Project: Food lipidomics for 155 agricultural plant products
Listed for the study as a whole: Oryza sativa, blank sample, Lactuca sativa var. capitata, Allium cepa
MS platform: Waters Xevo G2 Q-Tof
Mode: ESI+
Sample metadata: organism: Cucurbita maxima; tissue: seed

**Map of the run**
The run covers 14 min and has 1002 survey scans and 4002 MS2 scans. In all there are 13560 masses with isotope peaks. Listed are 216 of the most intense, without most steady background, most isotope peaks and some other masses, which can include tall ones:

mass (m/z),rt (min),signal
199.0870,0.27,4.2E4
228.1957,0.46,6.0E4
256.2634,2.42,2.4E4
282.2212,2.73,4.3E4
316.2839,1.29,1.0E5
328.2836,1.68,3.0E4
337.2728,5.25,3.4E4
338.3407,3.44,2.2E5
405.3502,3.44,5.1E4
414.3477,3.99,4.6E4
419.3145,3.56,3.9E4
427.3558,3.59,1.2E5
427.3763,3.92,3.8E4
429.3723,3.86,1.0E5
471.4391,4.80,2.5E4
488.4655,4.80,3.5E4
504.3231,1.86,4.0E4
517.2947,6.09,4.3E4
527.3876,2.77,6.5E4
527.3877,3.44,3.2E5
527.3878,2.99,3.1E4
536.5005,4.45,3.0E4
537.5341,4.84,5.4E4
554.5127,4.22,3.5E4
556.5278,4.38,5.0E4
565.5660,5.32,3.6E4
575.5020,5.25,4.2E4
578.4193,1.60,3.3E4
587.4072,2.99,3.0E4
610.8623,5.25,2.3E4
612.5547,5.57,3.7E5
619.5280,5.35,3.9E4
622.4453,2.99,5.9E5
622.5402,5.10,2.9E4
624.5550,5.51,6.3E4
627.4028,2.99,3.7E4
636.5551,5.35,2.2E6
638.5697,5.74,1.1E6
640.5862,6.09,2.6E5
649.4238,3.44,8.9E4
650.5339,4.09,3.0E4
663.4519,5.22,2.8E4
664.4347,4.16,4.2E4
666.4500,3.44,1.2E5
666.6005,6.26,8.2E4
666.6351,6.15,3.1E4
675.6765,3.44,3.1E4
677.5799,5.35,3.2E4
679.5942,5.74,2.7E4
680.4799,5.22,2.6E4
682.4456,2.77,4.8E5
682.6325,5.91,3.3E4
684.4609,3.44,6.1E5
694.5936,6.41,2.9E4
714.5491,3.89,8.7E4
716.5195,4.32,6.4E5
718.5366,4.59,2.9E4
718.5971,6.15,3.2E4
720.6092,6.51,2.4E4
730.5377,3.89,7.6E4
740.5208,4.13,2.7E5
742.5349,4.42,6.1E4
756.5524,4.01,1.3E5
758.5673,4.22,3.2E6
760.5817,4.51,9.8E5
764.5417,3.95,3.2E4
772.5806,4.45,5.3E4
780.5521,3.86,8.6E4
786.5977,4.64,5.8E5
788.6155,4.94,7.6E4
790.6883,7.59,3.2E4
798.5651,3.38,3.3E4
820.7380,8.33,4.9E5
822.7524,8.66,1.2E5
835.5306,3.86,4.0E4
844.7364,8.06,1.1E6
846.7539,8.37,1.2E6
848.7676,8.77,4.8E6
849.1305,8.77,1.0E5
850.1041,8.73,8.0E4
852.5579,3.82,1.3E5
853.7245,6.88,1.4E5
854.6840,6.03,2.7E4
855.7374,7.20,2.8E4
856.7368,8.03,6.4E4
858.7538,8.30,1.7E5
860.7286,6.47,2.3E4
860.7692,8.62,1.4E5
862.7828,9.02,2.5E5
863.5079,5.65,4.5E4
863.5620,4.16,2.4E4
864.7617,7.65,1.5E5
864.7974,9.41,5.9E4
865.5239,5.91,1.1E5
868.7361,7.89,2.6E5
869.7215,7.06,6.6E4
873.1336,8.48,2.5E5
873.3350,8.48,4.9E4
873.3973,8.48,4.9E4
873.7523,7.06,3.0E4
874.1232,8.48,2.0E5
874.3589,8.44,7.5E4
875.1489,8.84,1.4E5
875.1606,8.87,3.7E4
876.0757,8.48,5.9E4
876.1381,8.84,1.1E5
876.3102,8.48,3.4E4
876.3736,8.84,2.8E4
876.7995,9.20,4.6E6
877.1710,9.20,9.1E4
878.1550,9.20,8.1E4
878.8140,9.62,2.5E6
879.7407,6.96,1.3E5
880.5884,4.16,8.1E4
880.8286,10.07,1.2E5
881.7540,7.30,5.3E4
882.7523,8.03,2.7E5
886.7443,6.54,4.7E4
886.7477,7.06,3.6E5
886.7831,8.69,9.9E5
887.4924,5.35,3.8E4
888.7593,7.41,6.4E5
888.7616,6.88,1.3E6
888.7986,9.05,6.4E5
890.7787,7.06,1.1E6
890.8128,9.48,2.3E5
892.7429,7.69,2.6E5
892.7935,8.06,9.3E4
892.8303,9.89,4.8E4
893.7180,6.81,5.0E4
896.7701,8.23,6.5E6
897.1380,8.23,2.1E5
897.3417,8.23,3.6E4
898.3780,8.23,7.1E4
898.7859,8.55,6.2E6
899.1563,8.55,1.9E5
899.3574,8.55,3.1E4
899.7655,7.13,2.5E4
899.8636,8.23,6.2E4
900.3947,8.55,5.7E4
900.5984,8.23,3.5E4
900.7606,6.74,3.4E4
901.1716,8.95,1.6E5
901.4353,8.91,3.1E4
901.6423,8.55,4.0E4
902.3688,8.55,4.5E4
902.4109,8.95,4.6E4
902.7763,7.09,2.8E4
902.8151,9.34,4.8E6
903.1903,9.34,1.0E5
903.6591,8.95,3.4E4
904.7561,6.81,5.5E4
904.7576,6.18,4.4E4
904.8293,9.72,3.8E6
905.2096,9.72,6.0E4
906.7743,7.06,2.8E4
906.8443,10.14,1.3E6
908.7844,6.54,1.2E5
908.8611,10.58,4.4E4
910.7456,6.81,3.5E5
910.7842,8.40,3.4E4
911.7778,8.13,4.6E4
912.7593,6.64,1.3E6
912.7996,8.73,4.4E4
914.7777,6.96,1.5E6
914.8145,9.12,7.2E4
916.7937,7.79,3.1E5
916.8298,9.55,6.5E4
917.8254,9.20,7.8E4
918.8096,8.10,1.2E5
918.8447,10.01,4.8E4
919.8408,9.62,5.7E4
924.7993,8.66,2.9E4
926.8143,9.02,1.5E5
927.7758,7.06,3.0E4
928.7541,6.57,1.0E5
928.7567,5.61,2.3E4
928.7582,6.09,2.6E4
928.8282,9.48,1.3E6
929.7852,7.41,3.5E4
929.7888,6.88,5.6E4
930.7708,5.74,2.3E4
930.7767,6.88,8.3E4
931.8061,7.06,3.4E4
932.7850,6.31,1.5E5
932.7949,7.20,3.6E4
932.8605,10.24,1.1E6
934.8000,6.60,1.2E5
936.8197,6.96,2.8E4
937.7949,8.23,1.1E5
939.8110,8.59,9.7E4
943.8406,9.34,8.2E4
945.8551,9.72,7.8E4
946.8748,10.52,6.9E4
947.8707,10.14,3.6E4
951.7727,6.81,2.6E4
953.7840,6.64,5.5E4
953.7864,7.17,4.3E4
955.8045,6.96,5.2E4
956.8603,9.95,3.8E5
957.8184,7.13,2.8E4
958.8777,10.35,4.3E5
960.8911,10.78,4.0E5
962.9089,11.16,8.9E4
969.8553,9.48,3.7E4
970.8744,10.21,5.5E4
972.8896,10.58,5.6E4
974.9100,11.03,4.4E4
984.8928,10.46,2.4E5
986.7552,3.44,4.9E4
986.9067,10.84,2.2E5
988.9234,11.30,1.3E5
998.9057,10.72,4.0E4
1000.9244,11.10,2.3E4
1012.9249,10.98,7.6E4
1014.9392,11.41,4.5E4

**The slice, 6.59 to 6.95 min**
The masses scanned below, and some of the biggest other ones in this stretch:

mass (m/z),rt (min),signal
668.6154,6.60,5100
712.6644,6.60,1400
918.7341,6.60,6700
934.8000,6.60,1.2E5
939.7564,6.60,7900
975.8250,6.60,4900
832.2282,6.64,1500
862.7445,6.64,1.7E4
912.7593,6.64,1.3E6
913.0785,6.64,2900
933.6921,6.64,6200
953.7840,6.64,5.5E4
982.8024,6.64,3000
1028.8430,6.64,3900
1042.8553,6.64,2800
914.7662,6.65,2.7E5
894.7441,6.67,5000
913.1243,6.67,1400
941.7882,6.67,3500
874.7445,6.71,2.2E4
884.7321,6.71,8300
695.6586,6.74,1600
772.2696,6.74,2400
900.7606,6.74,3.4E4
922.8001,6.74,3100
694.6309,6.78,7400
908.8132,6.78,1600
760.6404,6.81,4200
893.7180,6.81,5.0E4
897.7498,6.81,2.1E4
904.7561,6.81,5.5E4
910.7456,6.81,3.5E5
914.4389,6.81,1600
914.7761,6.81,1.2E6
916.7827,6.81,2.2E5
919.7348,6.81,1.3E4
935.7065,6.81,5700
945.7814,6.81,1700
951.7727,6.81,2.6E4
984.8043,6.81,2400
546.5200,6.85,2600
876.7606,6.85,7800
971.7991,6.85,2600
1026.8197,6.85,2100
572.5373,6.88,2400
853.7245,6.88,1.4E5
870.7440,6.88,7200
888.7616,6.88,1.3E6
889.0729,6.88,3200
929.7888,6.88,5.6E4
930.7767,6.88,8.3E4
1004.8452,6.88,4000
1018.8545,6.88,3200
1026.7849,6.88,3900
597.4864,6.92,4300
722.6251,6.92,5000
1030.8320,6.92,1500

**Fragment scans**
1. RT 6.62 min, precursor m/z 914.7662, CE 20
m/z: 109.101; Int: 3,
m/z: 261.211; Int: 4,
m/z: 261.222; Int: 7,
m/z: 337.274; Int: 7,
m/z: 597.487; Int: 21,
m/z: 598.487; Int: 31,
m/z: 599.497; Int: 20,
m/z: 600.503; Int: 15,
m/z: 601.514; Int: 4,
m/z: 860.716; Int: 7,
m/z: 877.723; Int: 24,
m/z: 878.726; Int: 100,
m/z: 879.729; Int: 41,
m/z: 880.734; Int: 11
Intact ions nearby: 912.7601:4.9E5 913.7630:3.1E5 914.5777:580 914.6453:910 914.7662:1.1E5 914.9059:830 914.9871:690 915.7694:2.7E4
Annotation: Tentative composition C57H102NO7+. What was isolated is the M+2 isotope of that ion. (p = 0.78)

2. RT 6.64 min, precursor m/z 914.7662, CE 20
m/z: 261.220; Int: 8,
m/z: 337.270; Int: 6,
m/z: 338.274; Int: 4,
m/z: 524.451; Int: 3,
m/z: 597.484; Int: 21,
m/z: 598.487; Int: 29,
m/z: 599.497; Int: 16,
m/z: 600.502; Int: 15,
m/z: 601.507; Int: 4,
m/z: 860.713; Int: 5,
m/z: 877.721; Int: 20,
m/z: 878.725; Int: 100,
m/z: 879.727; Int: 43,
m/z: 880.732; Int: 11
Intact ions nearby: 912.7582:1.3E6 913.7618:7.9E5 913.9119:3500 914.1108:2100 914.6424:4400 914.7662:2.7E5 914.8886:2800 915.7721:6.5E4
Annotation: Tentative composition C57H102NO7+. What was isolated is the M+2 isotope of that ion. (p = 0.78)

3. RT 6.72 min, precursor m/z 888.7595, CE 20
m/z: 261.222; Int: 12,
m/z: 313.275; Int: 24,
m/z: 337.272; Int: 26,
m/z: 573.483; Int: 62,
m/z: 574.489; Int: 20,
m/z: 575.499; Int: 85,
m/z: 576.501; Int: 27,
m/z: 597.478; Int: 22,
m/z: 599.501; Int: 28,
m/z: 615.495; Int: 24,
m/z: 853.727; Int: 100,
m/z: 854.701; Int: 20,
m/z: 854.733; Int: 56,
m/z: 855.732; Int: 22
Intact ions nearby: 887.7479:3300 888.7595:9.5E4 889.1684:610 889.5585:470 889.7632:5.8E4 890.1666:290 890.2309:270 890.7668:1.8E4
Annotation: C55H102NO7+; most likely C55H98O7 as [M+NH4]+. No structure assigned. (p = 0.93).
Annotated peaks:
854.733 C55H98O6+•
853.727 C55H97O6+ (loss of H2O + NH3)
615.495 C39H67O5+
599.501 C39H67O4+
575.499 C37H67O4+
337.272 C21H37O3+
313.275 C19H37O3+
261.222 C18H29O+

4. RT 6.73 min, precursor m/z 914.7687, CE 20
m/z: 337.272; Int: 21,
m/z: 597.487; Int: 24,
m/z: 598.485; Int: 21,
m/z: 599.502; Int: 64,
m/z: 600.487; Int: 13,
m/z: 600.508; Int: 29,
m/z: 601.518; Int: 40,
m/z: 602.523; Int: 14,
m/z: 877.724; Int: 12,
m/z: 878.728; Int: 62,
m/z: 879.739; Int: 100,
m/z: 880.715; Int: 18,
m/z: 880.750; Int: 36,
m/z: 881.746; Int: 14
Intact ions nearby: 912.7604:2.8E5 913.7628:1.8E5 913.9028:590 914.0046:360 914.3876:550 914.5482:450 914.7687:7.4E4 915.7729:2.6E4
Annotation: The ion is C57H104NO7+. (p = 1.00). Likely class: Glycerolipids.
Annotated peaks:
880.750 C57H100O6+•
879.739 C57H99O6+ (loss of H2O + NH3)
601.518 C39H69O4+
600.487 C34H66NO7+
599.502 C39H67O4+
598.485 C38H64NO4+
597.487 C39H65O4+
337.272 C21H37O3+

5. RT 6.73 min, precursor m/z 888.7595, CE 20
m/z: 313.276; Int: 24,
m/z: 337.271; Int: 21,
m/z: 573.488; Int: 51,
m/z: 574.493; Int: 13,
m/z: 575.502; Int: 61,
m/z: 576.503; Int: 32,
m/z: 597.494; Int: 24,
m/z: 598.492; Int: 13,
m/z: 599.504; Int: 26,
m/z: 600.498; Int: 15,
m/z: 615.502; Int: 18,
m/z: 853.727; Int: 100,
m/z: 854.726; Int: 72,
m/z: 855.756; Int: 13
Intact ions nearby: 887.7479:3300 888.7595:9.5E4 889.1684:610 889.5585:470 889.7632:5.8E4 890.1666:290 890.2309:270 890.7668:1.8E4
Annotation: The ion is C55H102NO7+. (p = 0.98). Likely class: Glycerolipids.
Annotated peaks:
854.726 C54H96NO6+
853.727 C55H97O6+ (loss of H2O + NH3)
615.502 C39H67O5+
600.498 C38H66NO4+
599.504 C39H67O4+
598.492 C39H66O4+•
576.503 C36H66NO4+
575.502 C37H67O4+
573.488 C37H65O4+
337.271 C21H37O3+
313.276 C22H35N+•

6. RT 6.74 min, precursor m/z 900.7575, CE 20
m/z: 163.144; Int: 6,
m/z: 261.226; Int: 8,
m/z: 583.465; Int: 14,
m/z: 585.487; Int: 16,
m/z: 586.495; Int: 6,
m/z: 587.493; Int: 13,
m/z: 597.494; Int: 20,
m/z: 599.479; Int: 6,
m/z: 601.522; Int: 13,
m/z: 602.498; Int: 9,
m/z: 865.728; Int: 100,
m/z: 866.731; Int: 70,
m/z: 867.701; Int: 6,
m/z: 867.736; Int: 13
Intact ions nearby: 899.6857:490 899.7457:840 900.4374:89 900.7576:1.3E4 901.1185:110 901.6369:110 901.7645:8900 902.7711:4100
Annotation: TG 53:5;O, C56H98O7, [M+NH4]+ (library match).
Annotated peaks:
866.731 C56H98O6+•
865.728 C56H97O6+ (loss of H2O + NH3)
602.498 C34H68NO7+
601.522 C39H69O4+
587.493 C37H65NO4+•
585.487 C38H65O4+

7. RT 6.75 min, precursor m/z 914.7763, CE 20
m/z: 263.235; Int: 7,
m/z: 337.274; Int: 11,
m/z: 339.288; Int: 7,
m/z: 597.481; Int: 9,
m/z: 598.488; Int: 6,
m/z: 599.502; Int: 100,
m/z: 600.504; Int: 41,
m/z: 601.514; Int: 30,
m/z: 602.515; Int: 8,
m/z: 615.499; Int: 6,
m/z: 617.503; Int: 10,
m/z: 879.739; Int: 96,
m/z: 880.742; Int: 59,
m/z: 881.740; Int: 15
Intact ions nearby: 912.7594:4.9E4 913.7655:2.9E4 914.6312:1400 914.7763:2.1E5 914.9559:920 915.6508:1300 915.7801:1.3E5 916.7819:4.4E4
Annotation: The ion is C57H104NO7+. (p = 1.00).
Annotated peaks:
881.740 C56H99NO6+•
880.742 C56H98NO6+
879.739 C57H99O6+ (loss of H2O + NH3)
617.503 C38H67NO5+•
615.499 C39H67O5+
599.502 C39H67O4+
339.288 C21H39O3+
337.274 C21H37O3+
263.235 C18H31O+

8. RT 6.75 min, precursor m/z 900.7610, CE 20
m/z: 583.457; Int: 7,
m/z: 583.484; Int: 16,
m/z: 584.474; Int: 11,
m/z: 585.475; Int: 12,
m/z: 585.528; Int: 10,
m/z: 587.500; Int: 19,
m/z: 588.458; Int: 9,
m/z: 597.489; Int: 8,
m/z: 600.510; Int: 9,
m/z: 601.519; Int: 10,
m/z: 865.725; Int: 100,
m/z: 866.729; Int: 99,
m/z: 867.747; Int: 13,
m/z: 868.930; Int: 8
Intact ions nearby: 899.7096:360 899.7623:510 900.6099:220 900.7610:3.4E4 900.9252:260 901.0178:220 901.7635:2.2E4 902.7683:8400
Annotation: Tentative composition C56H102NO7+. (p = 0.86).
Annotated peaks:
866.729 C55H96NO6+
865.725 C56H97O6+ (loss of H2O + NH3)
601.519 C39H69O4+
597.489 C39H65O4+
588.458 C36H62NO5+
587.500 C38H67O4+
585.528 C39H69O3+
583.457 C34H63O7+

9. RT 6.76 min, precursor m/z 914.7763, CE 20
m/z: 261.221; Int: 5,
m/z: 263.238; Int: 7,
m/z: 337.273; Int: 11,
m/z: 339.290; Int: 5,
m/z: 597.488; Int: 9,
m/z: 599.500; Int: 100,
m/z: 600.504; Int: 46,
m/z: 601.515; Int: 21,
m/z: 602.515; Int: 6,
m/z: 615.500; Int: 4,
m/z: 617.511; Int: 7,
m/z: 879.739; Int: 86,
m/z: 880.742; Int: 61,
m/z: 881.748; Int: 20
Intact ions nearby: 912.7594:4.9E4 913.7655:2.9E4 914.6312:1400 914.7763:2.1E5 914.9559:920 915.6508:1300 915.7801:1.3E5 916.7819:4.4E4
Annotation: The ion is C57H104NO7+. (p = 1.00). Likely class: Glycerolipids.
Annotated peaks:
880.742 C56H98NO6+
879.739 C57H99O6+ (loss of H2O + NH3)
617.511 C39H69O5+
615.500 C39H67O5+
601.515 C39H69O4+
599.500 C39H67O4+
597.488 C39H65O4+
339.290 C21H39O3+
337.273 C21H37O3+
263.238 C18H31O+
261.221 C18H29O+

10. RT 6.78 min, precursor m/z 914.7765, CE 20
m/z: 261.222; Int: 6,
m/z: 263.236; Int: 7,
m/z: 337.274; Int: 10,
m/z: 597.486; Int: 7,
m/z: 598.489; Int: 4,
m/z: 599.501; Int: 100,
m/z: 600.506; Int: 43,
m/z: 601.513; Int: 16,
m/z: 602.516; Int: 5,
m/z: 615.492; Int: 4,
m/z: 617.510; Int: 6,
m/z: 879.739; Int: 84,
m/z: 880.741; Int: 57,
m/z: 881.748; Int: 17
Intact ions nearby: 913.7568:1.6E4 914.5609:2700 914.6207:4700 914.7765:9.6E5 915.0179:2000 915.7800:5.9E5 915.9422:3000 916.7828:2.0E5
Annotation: The ion is C57H104NO7+. (p = 1.00). Likely class: Glycerolipids.
Annotated peaks:
881.748 C56H99NO6+•
880.741 C56H98NO6+
879.739 C57H99O6+ (loss of H2O + NH3)
617.510 C39H69O5+
599.501 C39H67O4+
597.486 C39H65O4+
337.274 C21H37O3+
263.236 C18H31O+
261.222 C18H29O+

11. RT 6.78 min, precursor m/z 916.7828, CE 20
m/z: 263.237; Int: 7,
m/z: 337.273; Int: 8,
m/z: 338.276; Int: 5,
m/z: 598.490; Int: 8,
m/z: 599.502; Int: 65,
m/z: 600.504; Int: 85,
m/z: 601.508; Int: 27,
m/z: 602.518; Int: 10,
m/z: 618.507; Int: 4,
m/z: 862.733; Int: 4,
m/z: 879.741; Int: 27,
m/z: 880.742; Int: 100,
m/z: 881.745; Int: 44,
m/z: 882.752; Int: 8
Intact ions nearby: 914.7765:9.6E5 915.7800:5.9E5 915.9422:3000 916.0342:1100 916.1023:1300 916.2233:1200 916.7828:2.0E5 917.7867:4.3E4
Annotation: The ion is C57H104NO7+. What was isolated is the M+2 isotope of that ion. (p = 0.97)

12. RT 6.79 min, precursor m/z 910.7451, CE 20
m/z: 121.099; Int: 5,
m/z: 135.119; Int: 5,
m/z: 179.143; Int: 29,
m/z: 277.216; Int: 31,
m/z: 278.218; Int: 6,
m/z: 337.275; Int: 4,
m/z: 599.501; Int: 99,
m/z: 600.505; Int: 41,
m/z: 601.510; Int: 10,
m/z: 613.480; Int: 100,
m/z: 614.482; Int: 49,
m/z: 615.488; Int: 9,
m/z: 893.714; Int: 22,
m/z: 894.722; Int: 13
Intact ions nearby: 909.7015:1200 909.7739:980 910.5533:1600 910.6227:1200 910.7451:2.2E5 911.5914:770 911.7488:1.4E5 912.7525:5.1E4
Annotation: The ion is C55H101NNaO7+. Another ion of the same compound would help confirm this. (p = 0.96).
Annotated peaks:
894.722 C54H97NNaO7+ (loss of CH4)
893.714 C55H98NaO7+ (loss of NH3)
277.216 C18H29O2+
179.143 C12H19O+

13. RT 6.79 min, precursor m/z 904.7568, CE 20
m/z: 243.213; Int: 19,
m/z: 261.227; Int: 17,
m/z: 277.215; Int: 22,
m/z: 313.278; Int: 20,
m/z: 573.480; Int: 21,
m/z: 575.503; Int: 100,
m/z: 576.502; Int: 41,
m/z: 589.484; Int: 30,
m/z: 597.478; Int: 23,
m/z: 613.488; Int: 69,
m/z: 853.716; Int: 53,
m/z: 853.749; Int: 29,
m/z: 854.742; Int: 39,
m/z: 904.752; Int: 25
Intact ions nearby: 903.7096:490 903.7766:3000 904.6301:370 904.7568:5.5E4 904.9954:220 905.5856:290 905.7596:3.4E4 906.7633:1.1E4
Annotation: Tentative composition C55H102NO8+. (p = 0.53).
Annotated peaks:
904.752 C55H102NO8+ precursor
854.742 C51H100NO8+ (loss of C4H2)
853.716 C54H95NO6+•
589.484 C37H65O5+
576.502 C36H66NO4+
575.503 C37H67O4+
313.278 C22H35N+•
277.215 C18H29O2+

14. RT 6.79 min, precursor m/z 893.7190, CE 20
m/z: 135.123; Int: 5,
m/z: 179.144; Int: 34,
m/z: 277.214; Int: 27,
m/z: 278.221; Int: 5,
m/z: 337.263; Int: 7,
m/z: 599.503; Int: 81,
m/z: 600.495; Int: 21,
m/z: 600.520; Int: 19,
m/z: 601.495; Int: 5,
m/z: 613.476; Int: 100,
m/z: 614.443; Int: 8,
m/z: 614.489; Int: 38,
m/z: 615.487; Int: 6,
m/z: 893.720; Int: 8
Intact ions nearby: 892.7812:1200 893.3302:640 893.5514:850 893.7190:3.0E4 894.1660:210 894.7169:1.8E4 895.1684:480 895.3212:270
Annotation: Comes out with scan 12, whose fragments include this mass, so it may be a piece formed before the scan. From this scan alone: The ion is C57H97O7+. Another ion of the same compound would help confirm this. (p = 0.95).
Annotated peaks:
893.720 C57H97O7+ precursor
614.489 C39H66O5+•
601.495 C42H65O2+
599.503 C39H67O4+
179.144 C12H19O+

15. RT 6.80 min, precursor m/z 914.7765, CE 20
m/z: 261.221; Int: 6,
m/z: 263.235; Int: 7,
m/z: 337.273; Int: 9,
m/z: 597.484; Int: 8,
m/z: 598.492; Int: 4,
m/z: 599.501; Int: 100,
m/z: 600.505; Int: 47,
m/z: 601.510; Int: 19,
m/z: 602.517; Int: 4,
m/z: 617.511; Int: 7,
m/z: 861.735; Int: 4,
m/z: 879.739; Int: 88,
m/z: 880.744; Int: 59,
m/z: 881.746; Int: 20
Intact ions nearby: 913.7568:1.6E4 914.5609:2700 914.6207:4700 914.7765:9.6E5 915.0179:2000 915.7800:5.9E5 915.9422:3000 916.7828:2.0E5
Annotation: The ion is C57H104NO7+. (p = 1.00).
Annotated peaks:
880.744 C56H98NO6+
879.739 C57H99O6+ (loss of H2O + NH3)
617.511 C39H69O5+
602.517 C38H68NO4+
599.501 C39H67O4+
597.484 C39H65O4+
337.273 C21H37O3+
263.235 C18H31O+
261.221 C18H29O+

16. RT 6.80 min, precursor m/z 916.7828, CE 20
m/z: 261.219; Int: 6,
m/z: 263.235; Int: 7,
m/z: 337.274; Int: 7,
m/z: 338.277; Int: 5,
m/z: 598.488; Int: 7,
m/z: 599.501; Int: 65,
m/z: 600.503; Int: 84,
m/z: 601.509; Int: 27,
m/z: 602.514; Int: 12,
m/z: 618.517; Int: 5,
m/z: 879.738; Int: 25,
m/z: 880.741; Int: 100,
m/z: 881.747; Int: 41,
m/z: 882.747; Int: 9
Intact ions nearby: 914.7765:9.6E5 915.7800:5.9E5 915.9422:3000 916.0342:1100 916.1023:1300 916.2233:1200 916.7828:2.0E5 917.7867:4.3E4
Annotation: The ion is C57H104NO7+. What was isolated is the M+2 isotope of that ion. (p = 0.96)

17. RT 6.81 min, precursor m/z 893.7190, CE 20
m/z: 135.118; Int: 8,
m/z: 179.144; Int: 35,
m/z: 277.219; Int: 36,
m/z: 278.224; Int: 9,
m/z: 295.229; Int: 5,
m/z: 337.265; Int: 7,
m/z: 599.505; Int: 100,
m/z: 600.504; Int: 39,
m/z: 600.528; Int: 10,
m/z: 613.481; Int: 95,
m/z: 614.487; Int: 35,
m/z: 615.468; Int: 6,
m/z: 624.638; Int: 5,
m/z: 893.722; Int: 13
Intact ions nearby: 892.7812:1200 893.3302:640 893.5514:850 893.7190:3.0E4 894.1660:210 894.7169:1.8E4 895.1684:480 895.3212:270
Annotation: Appears at about the same time as scan 12, which has this ion among its fragments, so it may be a piece broken off in the ion source. Going by this scan only: Tentative composition C57H97O7+.
Annotated peaks:
893.722 C57H97O7+ precursor
613.481 C39H65O5+
599.505 C39H67O4+
295.229 C18H31O3+
179.144 C12H19O+

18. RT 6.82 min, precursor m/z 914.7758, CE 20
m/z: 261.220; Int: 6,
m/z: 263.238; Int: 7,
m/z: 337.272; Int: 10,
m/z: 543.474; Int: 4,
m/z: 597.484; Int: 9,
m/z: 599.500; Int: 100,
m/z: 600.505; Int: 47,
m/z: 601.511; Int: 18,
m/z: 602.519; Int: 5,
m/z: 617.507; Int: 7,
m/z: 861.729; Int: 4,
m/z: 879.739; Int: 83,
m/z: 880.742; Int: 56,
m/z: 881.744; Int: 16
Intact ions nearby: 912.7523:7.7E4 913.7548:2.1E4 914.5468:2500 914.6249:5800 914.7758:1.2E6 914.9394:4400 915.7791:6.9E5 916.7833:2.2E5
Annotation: The ion is C57H104NO7+. (p = 1.00). Likely class: Glycerolipids.
Annotated peaks:
880.742 C56H98NO6+
879.739 C57H99O6+ (loss of H2O + NH3)
861.729 C57H97O5+ (loss of 2 H2O + NH3)
601.511 C38H67NO4+•
599.500 C39H67O4+
597.484 C39H65O4+
543.474 C36H63O3+
337.272 C21H37O3+
263.238 C18H31O+
261.220 C18H29O+

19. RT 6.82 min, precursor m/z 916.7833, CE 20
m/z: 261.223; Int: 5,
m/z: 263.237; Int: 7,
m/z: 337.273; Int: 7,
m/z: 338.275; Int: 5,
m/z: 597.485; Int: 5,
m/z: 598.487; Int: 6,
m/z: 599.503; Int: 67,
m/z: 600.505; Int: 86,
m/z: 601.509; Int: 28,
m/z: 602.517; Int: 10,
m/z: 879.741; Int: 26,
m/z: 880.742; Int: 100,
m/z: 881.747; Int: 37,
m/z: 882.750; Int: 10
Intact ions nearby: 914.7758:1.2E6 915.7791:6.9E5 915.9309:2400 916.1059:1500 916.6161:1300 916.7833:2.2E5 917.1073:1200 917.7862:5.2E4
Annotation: The ion is C57H104NO7+. What was isolated is the M+2 isotope of that ion. (p = 0.91)

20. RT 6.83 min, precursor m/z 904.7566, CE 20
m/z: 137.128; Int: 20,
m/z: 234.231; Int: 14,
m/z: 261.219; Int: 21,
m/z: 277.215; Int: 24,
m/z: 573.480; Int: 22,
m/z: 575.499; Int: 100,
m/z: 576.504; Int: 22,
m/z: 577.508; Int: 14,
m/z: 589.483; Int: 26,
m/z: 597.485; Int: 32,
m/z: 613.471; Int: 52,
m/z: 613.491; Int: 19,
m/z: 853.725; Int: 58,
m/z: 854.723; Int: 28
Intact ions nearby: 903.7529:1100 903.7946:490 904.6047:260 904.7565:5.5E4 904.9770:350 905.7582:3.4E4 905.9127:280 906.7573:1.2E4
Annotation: Tentative composition C55H102NO8+. (p = 0.55).
Annotated peaks:
854.723 C54H96NO6+
613.471 C35H65O8+
589.483 C37H65O5+
575.499 C37H67O4+
277.215 C18H29O2+

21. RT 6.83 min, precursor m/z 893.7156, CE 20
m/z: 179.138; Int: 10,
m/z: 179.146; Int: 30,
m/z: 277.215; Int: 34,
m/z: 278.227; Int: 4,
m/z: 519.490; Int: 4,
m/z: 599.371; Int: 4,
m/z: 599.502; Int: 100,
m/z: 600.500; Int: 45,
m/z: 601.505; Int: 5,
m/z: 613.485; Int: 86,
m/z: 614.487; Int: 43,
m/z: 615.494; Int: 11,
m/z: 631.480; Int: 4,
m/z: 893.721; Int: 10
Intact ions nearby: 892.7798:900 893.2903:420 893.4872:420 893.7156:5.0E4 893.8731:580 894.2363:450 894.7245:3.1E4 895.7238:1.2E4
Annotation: Appears at about the same time as scan 12, which has this ion among its fragments, so it may be a piece broken off in the ion source. Without that clue: Tentative composition C57H97O7+.
Annotated peaks:
893.721 C57H97O7+ precursor
615.494 C39H67O5+
613.485 C39H65O5+
599.502 C39H67O4+
519.490 C38H63+
277.215 C18H29O2+

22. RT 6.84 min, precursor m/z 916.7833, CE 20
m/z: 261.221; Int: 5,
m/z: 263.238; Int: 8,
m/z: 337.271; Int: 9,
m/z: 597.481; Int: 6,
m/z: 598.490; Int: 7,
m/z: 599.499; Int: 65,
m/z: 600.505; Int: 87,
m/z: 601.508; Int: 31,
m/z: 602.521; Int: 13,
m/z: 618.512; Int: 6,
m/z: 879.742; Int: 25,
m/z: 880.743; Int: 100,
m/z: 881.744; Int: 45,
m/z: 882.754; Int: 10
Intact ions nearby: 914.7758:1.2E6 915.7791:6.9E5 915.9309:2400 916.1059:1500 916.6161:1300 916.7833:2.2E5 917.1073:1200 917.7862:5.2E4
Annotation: The ion is C57H104NO7+. (p = 0.97) Likely class: Glycerolipids. What was isolated is the M+2 isotope of that ion.

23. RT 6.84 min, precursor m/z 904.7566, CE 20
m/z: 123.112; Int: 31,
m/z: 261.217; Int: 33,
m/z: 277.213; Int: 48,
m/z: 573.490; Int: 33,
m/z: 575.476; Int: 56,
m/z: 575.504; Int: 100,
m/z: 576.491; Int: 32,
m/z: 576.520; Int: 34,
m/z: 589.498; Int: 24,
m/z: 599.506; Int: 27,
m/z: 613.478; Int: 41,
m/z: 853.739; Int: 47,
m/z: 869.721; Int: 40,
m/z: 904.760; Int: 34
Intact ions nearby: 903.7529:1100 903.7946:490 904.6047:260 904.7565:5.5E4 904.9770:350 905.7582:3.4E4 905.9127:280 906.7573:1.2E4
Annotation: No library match. No formula scored well. Precursor loses H2O + NH3 to 869.721.

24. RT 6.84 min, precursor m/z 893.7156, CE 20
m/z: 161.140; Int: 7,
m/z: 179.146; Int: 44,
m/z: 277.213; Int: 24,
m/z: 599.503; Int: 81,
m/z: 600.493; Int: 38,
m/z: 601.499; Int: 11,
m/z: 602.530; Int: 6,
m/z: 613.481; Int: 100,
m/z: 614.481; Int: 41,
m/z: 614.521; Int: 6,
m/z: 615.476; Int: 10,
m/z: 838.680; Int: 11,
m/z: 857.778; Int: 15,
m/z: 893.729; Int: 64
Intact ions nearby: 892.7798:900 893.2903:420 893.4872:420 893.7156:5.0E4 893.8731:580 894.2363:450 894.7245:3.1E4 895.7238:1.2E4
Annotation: Comes out with scan 12, whose fragments include this mass, so it may be a piece formed before the scan. From this scan alone: Tentative composition C57H97O7+.
Annotated peaks:
893.729 C57H97O7+ precursor
838.680 C57H90O4+•
613.481 C39H65O5+
599.503 C39H67O4+

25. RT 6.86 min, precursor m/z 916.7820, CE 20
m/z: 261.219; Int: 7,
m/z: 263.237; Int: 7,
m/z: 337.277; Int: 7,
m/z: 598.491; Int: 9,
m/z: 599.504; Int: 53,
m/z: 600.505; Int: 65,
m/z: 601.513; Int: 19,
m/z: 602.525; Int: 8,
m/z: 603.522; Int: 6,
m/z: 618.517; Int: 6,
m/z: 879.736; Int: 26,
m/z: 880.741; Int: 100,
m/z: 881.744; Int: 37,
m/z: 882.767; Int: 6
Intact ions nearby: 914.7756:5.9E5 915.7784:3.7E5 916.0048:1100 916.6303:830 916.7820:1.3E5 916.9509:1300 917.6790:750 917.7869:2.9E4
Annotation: The ion is C57H104NO7+. (p = 0.97) Likely class: Glycerolipids. What was isolated is the M+2 isotope of that ion.

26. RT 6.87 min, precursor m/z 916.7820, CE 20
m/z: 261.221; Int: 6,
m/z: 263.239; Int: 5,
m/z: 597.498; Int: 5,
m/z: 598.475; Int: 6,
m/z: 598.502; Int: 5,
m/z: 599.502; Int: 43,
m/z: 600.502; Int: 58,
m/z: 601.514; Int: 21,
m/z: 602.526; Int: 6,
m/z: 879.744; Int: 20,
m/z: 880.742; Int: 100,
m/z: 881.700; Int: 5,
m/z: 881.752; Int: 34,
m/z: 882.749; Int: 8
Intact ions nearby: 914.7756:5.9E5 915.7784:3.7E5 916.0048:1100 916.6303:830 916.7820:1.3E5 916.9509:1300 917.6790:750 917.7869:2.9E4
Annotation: The ion is C57H104NO7+. What was isolated is the M+2 isotope of that ion. (p = 0.96)

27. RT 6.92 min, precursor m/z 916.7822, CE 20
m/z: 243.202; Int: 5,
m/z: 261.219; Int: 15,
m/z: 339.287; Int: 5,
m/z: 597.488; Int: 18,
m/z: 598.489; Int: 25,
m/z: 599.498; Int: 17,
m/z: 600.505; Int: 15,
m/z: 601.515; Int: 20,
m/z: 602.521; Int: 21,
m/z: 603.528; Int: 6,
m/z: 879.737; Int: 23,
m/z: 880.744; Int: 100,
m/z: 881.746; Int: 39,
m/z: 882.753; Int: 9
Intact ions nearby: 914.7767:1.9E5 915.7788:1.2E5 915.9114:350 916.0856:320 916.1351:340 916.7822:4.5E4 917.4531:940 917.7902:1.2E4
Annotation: The ion is C57H104NO7+. (p = 0.96) Likely class: Glycerolipids. What was isolated is the M+2 isotope of that ion.

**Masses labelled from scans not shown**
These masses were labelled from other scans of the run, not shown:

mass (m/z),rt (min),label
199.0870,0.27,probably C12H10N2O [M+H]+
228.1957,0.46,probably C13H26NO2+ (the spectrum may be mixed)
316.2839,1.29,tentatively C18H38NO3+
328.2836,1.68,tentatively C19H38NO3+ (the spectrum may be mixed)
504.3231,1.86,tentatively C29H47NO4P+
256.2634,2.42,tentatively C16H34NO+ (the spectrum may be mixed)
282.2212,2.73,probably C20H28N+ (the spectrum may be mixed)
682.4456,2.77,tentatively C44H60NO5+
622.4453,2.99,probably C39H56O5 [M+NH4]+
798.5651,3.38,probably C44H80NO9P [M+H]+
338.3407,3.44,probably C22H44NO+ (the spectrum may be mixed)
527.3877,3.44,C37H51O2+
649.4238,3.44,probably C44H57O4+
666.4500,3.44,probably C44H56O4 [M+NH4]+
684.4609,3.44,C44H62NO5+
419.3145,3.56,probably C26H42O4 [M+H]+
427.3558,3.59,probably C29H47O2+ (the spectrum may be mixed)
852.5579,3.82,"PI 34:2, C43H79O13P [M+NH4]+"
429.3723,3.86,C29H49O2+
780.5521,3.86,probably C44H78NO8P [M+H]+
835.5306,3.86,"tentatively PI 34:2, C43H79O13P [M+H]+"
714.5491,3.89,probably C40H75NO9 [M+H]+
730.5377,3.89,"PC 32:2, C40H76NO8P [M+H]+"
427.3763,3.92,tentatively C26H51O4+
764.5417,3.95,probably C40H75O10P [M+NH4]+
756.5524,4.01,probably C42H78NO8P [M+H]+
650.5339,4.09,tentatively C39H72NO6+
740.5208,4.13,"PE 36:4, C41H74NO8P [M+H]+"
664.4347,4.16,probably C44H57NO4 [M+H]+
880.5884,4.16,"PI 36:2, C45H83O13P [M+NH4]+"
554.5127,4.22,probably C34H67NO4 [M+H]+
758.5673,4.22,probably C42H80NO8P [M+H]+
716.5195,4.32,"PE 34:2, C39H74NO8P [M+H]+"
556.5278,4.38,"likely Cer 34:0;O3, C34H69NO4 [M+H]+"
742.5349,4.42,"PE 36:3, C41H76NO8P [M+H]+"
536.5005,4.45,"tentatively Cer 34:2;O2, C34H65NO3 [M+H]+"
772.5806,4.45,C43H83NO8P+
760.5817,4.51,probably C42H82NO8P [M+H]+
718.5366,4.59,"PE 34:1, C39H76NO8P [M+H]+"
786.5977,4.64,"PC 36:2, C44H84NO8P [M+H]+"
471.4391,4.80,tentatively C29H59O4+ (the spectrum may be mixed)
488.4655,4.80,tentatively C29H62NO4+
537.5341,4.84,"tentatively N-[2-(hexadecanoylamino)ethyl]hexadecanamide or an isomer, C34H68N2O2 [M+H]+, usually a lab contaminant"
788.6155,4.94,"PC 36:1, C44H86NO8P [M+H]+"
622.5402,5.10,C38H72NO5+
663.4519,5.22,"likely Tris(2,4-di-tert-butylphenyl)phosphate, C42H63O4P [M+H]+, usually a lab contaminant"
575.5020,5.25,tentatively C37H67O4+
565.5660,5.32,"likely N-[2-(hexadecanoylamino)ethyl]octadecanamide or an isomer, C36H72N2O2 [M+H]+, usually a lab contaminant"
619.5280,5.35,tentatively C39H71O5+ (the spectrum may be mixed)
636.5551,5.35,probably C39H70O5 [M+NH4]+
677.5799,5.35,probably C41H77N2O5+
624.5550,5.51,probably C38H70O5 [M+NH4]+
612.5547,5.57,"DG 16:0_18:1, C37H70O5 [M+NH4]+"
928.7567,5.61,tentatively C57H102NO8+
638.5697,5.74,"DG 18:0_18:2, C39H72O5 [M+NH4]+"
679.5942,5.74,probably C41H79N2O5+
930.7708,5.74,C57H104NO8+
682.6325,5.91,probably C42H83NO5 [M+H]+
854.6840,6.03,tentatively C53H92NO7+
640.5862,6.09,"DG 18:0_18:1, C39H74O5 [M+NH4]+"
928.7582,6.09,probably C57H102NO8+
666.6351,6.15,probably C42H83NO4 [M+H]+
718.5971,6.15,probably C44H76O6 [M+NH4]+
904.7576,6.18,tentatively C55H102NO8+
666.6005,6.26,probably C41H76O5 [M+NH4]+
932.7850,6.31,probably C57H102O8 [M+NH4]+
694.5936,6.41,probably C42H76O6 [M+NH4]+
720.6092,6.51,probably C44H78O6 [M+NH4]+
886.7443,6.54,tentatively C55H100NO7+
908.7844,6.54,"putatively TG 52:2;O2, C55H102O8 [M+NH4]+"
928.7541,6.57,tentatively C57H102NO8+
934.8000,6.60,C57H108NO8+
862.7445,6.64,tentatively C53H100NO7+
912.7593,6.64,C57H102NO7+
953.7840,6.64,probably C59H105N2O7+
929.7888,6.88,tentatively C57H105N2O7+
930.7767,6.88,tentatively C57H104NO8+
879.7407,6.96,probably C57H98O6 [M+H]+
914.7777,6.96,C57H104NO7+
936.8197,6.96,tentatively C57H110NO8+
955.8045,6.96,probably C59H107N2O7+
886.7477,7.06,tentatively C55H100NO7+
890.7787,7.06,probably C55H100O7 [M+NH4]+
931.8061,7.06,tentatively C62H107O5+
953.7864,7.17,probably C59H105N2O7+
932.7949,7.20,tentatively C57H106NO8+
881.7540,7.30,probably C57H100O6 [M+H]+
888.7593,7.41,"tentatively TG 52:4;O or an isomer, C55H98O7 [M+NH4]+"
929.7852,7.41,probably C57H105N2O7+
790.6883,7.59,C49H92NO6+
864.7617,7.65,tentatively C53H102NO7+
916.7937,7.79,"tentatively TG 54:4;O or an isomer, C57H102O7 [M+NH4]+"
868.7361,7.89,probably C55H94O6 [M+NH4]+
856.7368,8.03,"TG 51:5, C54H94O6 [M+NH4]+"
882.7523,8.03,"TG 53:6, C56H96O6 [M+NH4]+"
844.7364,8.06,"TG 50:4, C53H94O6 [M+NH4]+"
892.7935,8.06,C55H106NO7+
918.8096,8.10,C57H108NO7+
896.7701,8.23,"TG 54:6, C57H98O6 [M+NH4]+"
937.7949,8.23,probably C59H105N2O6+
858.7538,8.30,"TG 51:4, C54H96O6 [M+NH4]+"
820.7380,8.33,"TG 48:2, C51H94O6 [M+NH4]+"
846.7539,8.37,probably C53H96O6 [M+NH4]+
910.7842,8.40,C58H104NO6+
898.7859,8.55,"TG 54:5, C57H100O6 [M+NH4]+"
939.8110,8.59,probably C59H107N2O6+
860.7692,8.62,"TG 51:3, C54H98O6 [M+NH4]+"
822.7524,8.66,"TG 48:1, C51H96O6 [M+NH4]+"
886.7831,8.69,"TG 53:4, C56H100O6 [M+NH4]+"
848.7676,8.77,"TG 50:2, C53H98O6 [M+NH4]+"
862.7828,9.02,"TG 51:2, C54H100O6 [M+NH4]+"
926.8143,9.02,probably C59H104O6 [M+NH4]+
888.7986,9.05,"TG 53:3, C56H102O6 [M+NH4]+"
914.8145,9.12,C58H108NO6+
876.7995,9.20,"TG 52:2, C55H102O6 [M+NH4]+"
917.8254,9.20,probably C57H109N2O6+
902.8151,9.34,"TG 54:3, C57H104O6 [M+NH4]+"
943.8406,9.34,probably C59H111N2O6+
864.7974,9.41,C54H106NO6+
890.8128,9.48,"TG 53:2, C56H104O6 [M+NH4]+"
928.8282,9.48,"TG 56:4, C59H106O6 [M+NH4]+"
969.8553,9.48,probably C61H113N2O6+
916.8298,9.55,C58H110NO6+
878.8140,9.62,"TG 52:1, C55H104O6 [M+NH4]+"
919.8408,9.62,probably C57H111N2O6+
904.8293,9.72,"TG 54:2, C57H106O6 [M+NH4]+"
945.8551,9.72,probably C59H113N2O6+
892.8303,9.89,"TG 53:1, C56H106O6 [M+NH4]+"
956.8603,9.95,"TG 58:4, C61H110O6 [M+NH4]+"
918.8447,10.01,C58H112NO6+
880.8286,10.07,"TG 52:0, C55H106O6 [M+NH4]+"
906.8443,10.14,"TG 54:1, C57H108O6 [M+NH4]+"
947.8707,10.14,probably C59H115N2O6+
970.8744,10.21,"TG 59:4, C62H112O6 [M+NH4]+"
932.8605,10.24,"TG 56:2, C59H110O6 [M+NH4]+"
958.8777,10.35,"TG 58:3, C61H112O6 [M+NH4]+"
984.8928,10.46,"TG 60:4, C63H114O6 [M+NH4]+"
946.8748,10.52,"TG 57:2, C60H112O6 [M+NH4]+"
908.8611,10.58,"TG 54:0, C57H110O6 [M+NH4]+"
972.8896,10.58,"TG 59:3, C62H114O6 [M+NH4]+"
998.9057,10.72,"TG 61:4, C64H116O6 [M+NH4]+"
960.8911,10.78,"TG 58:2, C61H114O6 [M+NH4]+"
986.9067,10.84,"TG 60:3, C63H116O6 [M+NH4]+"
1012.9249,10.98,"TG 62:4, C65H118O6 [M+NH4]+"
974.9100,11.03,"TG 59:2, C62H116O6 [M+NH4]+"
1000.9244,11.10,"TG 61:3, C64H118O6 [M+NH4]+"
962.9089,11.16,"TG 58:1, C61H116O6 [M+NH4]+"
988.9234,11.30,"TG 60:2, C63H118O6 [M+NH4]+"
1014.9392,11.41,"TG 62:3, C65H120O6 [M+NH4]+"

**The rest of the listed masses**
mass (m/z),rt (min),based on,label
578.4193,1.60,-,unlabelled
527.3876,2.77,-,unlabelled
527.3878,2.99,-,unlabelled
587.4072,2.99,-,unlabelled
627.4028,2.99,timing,probably [M+Na]+ of the molecule that gives 622.4453 (C39H56O5)
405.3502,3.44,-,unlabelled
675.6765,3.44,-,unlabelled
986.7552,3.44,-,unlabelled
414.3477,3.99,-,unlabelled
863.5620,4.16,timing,probably [M+H]+ of the molecule that gives 880.5884 (PI 36:2)
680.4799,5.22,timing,"probably [M+NH4]+ of the molecule that gives 663.4519 (likely Tris(2,4-di-tert-butylphenyl)phosphate), usually a lab contaminant"
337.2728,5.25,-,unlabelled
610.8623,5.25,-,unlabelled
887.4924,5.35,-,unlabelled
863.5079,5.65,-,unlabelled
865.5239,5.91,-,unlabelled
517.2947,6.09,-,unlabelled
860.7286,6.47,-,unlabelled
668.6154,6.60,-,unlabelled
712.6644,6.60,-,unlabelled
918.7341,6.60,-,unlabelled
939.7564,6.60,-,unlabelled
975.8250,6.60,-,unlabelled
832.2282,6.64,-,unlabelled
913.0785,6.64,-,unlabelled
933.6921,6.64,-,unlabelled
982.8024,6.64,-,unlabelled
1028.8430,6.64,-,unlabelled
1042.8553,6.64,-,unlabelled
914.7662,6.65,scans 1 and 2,perhaps an isotope peak of C57H102NO7+
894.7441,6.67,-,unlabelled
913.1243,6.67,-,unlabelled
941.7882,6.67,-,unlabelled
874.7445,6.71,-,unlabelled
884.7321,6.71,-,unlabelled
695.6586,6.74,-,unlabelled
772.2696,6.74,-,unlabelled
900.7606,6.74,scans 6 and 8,"putatively TG 53:5;O, C56H98O7 [M+NH4]+"
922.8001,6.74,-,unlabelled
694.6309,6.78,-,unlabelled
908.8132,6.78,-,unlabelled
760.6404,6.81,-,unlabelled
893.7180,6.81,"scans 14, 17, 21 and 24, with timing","C57H97O7+, probably an in-source fragment of the molecule that gives 910.7456 (C55H101NNaO7+)"
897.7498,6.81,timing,probably [M+H]+ of the molecule that gives 914.7761 (C57H100O7)
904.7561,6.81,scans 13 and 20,tentatively C55H102NO8+
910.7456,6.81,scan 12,probably C55H101NNaO7+
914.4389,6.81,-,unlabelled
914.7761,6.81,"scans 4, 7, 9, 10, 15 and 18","C57H104NO7+, which with 897.7498, 919.7348 and 935.7065 fits [M+NH4]+ of C57H100O7"
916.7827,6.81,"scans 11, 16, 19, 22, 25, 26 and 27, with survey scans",probably an isotope peak of 914.7761
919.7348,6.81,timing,probably [M+Na]+ of the molecule that gives 914.7761 (C57H100O7)
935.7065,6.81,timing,probably [M+K]+ of the molecule that gives 914.7761 (C57H100O7)
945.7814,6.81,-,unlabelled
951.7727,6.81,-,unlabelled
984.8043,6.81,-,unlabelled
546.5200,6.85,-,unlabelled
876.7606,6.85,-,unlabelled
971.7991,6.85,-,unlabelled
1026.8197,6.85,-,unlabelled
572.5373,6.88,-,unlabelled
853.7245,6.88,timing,probably [M+H-H2O]+ of the molecule that gives 888.7616 (C55H98O7)
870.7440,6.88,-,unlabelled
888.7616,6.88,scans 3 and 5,probably C55H98O7 [M+NH4]+
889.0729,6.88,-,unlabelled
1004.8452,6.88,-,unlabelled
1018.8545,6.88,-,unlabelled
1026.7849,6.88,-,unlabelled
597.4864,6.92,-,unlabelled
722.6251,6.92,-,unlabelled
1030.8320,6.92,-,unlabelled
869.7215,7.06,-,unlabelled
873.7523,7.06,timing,probably [M+H]+ of the molecule that gives 890.7787 (C55H100O7)
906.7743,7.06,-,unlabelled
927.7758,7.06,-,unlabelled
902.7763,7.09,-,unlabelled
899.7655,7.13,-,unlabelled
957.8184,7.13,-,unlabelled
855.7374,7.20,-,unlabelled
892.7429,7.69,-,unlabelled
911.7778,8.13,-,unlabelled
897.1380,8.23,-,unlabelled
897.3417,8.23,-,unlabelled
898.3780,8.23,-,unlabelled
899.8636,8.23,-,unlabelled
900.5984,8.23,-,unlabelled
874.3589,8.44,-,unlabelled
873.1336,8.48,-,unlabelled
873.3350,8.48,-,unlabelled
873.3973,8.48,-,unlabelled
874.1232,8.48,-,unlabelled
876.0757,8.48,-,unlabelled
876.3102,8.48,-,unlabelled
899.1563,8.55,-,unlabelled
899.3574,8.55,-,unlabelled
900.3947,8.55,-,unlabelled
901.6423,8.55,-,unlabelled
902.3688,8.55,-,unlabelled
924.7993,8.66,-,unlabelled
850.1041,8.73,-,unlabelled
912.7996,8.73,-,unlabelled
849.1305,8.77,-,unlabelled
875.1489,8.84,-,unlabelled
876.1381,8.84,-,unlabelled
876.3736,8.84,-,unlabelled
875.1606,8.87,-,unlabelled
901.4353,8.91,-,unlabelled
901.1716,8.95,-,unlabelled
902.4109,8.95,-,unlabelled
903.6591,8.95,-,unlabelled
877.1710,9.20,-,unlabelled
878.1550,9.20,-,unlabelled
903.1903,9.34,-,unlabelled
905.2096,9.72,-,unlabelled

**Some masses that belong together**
- At 2.99 min, 2 masses probably come from one molecule, C39H56O5: 622.4453 [M+NH4]+ and 627.4028 [M+Na]+.
- At 4.16 min, 2 masses probably come from one molecule, PI 36:2 (C45H83O13P): 880.5884 [M+NH4]+ and 863.5620 [M+H]+.
- At 5.22 min, 2 masses probably come from one molecule, likely Tris(2,4-di-tert-butylphenyl)phosphate (C42H63O4P), usually a lab contaminant: 663.4519 [M+H]+ and 680.4799 [M+NH4]+.
- At 6.81 min, 4 masses probably come from one molecule, C57H100O7: 914.7761 [M+NH4]+, 897.7498 [M+H]+, 919.7348 [M+Na]+ and 935.7065 [M+K]+.
- At 6.88 min, 2 masses probably come from one molecule, C55H98O7: 888.7616 [M+NH4]+ and 853.7245 [M+H-H2O]+.
- At 7.06 min, 2 masses probably come from one molecule, C55H100O7: 890.7787 [M+NH4]+ and 873.7523 [M+H]+.